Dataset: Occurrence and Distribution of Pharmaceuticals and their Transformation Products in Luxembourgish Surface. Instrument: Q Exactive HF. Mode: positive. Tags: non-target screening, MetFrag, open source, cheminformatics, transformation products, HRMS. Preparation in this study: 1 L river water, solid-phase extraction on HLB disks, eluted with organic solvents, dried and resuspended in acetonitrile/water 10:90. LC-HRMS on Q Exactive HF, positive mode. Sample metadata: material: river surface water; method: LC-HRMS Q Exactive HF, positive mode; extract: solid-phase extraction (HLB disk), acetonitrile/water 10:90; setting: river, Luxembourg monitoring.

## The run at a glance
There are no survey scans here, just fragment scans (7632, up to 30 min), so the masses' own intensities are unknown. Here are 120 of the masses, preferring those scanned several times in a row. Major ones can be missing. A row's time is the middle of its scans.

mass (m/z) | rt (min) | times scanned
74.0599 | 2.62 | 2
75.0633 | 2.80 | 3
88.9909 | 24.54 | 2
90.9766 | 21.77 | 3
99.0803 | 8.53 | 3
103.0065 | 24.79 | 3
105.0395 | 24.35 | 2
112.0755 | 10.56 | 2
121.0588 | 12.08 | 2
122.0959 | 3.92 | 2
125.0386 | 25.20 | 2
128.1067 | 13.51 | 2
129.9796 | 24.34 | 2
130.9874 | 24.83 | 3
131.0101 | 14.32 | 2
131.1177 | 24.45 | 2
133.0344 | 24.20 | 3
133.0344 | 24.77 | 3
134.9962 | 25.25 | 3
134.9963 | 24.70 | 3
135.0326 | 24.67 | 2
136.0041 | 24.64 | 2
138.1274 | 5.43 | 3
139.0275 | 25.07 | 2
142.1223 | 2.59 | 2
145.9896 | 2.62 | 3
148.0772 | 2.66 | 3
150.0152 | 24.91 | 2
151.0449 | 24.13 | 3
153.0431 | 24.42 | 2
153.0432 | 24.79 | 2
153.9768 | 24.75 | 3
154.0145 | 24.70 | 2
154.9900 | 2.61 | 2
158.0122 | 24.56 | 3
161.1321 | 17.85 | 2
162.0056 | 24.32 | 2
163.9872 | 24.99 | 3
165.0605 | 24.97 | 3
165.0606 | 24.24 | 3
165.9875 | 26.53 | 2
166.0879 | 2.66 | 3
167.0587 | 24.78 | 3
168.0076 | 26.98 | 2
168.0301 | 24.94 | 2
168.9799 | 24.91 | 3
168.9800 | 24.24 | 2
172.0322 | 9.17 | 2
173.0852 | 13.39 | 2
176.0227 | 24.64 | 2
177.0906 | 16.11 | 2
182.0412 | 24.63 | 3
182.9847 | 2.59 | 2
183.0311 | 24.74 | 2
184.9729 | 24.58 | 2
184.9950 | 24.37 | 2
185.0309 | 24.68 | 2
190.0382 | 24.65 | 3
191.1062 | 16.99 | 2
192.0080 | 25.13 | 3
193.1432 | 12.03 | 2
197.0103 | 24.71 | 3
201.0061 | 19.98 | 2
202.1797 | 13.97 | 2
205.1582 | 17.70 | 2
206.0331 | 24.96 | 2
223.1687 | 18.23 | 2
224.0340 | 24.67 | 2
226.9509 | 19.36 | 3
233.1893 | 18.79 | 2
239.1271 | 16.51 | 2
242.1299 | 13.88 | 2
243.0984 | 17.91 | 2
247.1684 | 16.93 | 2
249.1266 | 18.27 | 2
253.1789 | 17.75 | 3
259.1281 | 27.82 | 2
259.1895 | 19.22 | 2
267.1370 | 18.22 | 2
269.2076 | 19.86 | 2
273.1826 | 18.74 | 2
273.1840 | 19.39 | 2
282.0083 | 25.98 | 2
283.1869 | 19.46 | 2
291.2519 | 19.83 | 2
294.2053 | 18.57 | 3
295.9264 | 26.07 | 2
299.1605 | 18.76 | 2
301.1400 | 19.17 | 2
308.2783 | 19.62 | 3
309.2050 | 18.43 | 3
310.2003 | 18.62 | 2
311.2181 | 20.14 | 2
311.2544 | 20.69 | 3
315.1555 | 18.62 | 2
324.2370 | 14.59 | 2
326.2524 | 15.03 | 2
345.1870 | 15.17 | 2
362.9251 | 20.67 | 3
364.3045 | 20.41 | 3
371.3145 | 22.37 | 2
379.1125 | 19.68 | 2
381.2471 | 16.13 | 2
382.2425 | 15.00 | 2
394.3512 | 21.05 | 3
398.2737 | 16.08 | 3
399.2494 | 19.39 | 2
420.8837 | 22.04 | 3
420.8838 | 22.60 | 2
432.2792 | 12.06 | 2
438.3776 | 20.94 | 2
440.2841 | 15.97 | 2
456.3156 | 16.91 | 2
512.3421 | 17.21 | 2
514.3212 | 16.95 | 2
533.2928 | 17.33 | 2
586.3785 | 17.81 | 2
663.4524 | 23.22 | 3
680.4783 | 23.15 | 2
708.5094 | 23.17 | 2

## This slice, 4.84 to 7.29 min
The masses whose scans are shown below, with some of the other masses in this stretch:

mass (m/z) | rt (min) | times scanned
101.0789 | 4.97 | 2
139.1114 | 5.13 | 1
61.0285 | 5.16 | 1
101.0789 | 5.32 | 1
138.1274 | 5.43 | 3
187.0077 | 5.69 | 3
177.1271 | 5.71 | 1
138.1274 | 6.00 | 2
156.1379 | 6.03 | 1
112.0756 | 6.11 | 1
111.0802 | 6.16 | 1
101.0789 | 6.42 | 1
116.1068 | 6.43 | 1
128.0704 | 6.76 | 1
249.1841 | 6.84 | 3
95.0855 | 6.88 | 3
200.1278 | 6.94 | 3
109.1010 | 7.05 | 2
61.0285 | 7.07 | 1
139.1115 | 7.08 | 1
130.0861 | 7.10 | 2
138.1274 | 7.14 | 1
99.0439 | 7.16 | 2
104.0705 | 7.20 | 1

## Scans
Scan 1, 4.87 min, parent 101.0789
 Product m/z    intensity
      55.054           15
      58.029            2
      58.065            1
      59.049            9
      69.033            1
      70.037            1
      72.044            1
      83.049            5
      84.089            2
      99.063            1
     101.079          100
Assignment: Formula: undetermined. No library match.

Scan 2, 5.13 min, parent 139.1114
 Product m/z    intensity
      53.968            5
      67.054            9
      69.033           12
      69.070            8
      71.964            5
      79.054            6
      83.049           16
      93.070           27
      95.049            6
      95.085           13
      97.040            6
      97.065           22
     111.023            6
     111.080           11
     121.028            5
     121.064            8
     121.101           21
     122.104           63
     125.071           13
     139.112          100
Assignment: The ion is C9H15O+.
Peak formulas, by exact mass: 139.112: precursor; 121.101: C9H13+ loss of H2O; 111.080: C7H11O+ loss of C2H4; 97.065: C6H9O+ loss of C3H6; 95.085: C7H11+ loss of C2H4O; 95.049: C6H7O+ loss of C3H8; 93.070: C7H9+ loss of C2H6O; 83.049: C5H7O+ loss of C4H8; 79.054: C6H7+ loss of C3H8O; 69.070: C5H9+ loss of C4H6O; 69.033: C4H5O+ loss of C5H10; 67.054: C5H7+ loss of C4H8O

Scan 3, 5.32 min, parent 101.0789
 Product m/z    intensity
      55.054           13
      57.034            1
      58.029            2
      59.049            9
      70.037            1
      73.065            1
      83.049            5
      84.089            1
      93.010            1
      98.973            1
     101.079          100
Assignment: Neutral losses: CH5N to 70.037. Formula: undetermined. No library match.

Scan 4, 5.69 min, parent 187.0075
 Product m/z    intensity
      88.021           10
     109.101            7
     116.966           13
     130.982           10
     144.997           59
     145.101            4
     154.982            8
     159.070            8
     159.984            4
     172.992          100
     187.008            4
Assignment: Neutral losses: C2H2O to 144.997. Formula: undetermined. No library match.

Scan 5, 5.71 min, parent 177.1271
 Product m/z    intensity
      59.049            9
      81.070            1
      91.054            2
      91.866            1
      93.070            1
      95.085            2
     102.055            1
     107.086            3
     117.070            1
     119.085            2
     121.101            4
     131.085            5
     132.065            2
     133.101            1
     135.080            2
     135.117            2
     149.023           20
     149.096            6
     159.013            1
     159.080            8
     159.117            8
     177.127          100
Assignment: The ion is C12H17O+.
Peak formulas, by exact mass: 177.127: precursor; 159.117: C12H15+ loss of H2O; 149.096: C10H13O+ loss of C2H4; 135.117: C10H15+ loss of C2H2O; 135.080: C9H11O+ loss of C3H6; 133.101: C10H13+ loss of C2H4O; 131.085: C10H11+ loss of C2H6O; 121.101: C9H13+ loss of C3H4O; 119.085: C9H11+ loss of C3H6O; 117.070: C9H9+ loss of C3H8O; 107.086: C8H11+ loss of C4H6O; 95.085: C7H11+ loss of C5H6O; 93.070: C7H9+ loss of C5H8O; 91.054: C7H7+ loss of C5H10O; 81.070: C6H9+ loss of C6H8O; 59.049: C3H7O+

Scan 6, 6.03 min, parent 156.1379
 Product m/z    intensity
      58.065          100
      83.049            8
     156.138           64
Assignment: Tentatively Triacetonamine, CC1(C)CC(=O)CC(C)(C)N1 or a related isomer (C9H17NO, [M+H]+).
Chance of each structure for C9H17NO [M+H]+: Triacetonamine, CC1(C)CC(=O)CC(C)(C)N1 (0.43); none of these (0.57)
Peak formulas, by exact mass: 156.138: precursor; 83.049: C5H7O+ loss of C4H11N; 58.065: C3H8N+ loss of C6H10O

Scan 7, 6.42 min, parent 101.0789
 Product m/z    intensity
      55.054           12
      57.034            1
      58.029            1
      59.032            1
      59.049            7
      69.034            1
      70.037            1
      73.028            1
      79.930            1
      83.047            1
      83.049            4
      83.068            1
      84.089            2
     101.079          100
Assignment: Formula: undetermined. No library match.

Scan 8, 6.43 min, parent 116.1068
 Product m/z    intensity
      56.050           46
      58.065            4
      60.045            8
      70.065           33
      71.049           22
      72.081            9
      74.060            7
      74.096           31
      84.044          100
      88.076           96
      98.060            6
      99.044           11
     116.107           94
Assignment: The ion is C6H14NO+.
Peak formulas, by exact mass: 116.107: precursor; 88.076: C4H10NO+ loss of C2H4; 74.096: C4H12N+ loss of C2H2O; 74.060: C3H8NO+ loss of C3H6; 72.081: C4H10N+ loss of C2H4O; 71.049: C4H7O+ loss of C2H7N; 70.065: C4H8N+ loss of C2H6O; 60.045: C2H6NO+ loss of C4H8; 58.065: C3H8N+ loss of C3H6O; 56.050: C3H6N+ loss of C3H8O

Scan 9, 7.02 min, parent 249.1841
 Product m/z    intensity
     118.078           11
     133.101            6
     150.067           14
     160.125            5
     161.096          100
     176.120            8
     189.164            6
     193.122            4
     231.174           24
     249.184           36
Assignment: Tentative composition C16H25O2+.
Peak formulas, by exact mass: 249.184: precursor; 231.174: C16H23O+ loss of H2O; 193.122: C12H17O2+ loss of C4H8; 189.164: C14H21+ loss of C2H4O2; 161.096: C11H13O+ loss of C5H12O; 150.067: C9H10O2+•; 133.101: C10H13+; 118.078: C9H10+•

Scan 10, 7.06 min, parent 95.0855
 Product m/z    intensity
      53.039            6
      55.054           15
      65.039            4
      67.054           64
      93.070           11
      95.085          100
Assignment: The ion is C7H11+.
Peak formulas, by exact mass: 95.085: precursor; 67.054: C5H7+ loss of C2H4; 65.039: C5H5+ loss of C2H6; 55.054: C4H7+ loss of C3H4; 53.039: C4H5+ loss of C3H6

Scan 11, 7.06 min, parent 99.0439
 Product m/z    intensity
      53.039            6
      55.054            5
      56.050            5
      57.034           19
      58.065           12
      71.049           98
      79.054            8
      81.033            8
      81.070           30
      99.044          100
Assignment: The ion is C5H7O2+.
Peak formulas, by exact mass: 99.044: precursor; 81.033: C5H5O+ loss of H2O; 71.049: C4H7O+ loss of CO; 57.034: C3H5O+ loss of C2H2O; 55.054: C4H7+ loss of CO2; 53.039: C4H5+ loss of CH2O2

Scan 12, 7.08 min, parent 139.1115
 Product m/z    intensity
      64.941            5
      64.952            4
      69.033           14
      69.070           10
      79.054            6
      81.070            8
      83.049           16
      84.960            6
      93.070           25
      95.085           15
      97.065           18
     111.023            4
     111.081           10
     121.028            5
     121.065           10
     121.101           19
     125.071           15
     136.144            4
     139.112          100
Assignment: The ion is C9H15O+.
Peak formulas, by exact mass: 139.112: precursor; 121.101: C9H13+ loss of H2O; 111.081: C7H11O+ loss of C2H4; 97.065: C6H9O+ loss of C3H6; 95.085: C7H11+ loss of C2H4O; 93.070: C7H9+ loss of C2H6O; 83.049: C5H7O+ loss of C4H8; 81.070: C6H9+ loss of C3H6O; 79.054: C6H7+ loss of C3H8O; 69.070: C5H9+ loss of C4H6O; 69.033: C4H5O+ loss of C5H10

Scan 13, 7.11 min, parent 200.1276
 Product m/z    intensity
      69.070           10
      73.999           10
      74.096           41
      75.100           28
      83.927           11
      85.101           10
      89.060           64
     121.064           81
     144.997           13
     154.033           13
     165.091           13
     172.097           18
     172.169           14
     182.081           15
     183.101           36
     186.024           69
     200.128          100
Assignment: The ion is C10H18NO3+. Class: Phenol ethers.
Peak formulas, by exact mass: 200.128: precursor; 183.101: C10H15O3+ loss of NH3; 172.097: C8H14NO3+ loss of C2H4; 165.091: C10H13O2+ loss of H2O + NH3; 121.064: C8H9O+; 89.060: C4H9O2+; 85.101: C6H13+; 69.070: C5H9+

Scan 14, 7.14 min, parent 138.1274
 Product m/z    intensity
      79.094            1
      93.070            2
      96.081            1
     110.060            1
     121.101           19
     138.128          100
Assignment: The ion is C9H16N+.
Peak formulas, by exact mass: 138.128: precursor; 121.101: C9H13+ loss of NH3; 96.081: C6H10N+ loss of C3H6; 93.070: C7H9+ loss of C2H7N

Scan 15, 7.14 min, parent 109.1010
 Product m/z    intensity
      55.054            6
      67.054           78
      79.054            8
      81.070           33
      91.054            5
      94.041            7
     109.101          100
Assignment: The ion is C8H13+.
Peak formulas, by exact mass: 109.101: precursor; 81.070: C6H9+ loss of C2H4; 79.054: C6H7+ loss of C2H6; 67.054: C5H7+ loss of C3H6; 55.054: C4H7+ loss of C4H6

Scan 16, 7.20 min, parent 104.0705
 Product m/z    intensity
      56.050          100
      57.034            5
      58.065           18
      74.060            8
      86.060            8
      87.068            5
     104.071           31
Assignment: The ion is C4H10NO2+.
Peak formulas, by exact mass: 104.071: precursor; 86.060: C4H8NO+ loss of H2O; 74.060: C3H8NO+ loss of CH2O; 58.065: C3H8N+ loss of CH2O2; 57.034: C3H5O+ loss of CH5NO; 56.050: C3H6N+ loss of CH4O2

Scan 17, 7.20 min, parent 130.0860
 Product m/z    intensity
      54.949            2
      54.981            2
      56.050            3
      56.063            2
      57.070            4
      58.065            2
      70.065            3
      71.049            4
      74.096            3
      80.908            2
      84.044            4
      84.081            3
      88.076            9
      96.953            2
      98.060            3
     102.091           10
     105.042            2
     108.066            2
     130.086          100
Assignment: The ion is C6H12NO2+.
Peak formulas, by exact mass: 130.086: precursor; 102.091: C5H12NO+ loss of CO; 98.060: C5H8NO+ loss of CH4O; 88.076: C4H10NO+ loss of C2H2O; 84.081: C5H10N+ loss of CH2O2; 84.044: C4H6NO+ loss of C2H6O; 74.096: C4H12N+ loss of C2O2; 71.049: C4H7O+ loss of C2H5NO; 70.065: C4H8N+ loss of C2H4O2; 58.065: C3H8N+ loss of C3H4O2; 57.070: C4H9+ loss of C2H3NO2; 56.050: C3H6N+ loss of C3H6O2

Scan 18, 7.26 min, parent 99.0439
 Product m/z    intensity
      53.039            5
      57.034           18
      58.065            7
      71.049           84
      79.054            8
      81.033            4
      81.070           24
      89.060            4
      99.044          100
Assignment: The ion is C5H7O2+.
Peak formulas, by exact mass: 99.044: precursor; 81.033: C5H5O+ loss of H2O; 71.049: C4H7O+ loss of CO; 57.034: C3H5O+ loss of C2H2O; 53.039: C4H5+ loss of CH2O2

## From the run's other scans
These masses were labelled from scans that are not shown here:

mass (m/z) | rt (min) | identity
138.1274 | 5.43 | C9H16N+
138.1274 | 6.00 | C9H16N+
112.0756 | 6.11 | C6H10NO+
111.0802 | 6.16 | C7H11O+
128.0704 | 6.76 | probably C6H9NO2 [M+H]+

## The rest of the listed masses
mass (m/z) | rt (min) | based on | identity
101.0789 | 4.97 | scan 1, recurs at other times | not assigned (perhaps background, or a peak's tail)
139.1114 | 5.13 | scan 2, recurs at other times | C9H15O+ (perhaps background, or a peak's tail)
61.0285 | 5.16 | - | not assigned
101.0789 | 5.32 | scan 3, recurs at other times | not assigned (perhaps background, or a peak's tail)
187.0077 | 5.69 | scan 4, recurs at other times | not assigned (perhaps background, or a peak's tail)
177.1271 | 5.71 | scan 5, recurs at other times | C12H17O+ (perhaps background, or a peak's tail)
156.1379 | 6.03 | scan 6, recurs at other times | tentatively Triacetonamine or an isomer, C9H17NO [M+H]+, usually a lab contaminant (perhaps background, or a peak's tail)
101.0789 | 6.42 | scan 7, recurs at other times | not assigned (perhaps background, or a peak's tail)
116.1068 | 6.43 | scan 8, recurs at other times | C6H14NO+ (perhaps background, or a peak's tail)
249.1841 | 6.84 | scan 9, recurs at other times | tentatively C16H25O2+ (perhaps background, or a peak's tail)
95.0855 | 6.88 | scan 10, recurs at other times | C7H11+ (perhaps background, or a peak's tail)
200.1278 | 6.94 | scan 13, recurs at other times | C10H18NO3+ (perhaps background, or a peak's tail)
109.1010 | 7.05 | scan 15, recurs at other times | C8H13+ (perhaps background, or a peak's tail)
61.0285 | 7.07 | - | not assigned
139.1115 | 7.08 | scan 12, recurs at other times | C9H15O+ (perhaps background, or a peak's tail)
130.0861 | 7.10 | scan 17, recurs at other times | C6H12NO2+ (perhaps background, or a peak's tail)
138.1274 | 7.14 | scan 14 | C9H16N+
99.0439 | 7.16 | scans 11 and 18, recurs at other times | C5H7O2+ (perhaps background, or a peak's tail)
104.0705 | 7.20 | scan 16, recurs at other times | C4H10NO2+ (perhaps background, or a peak's tail)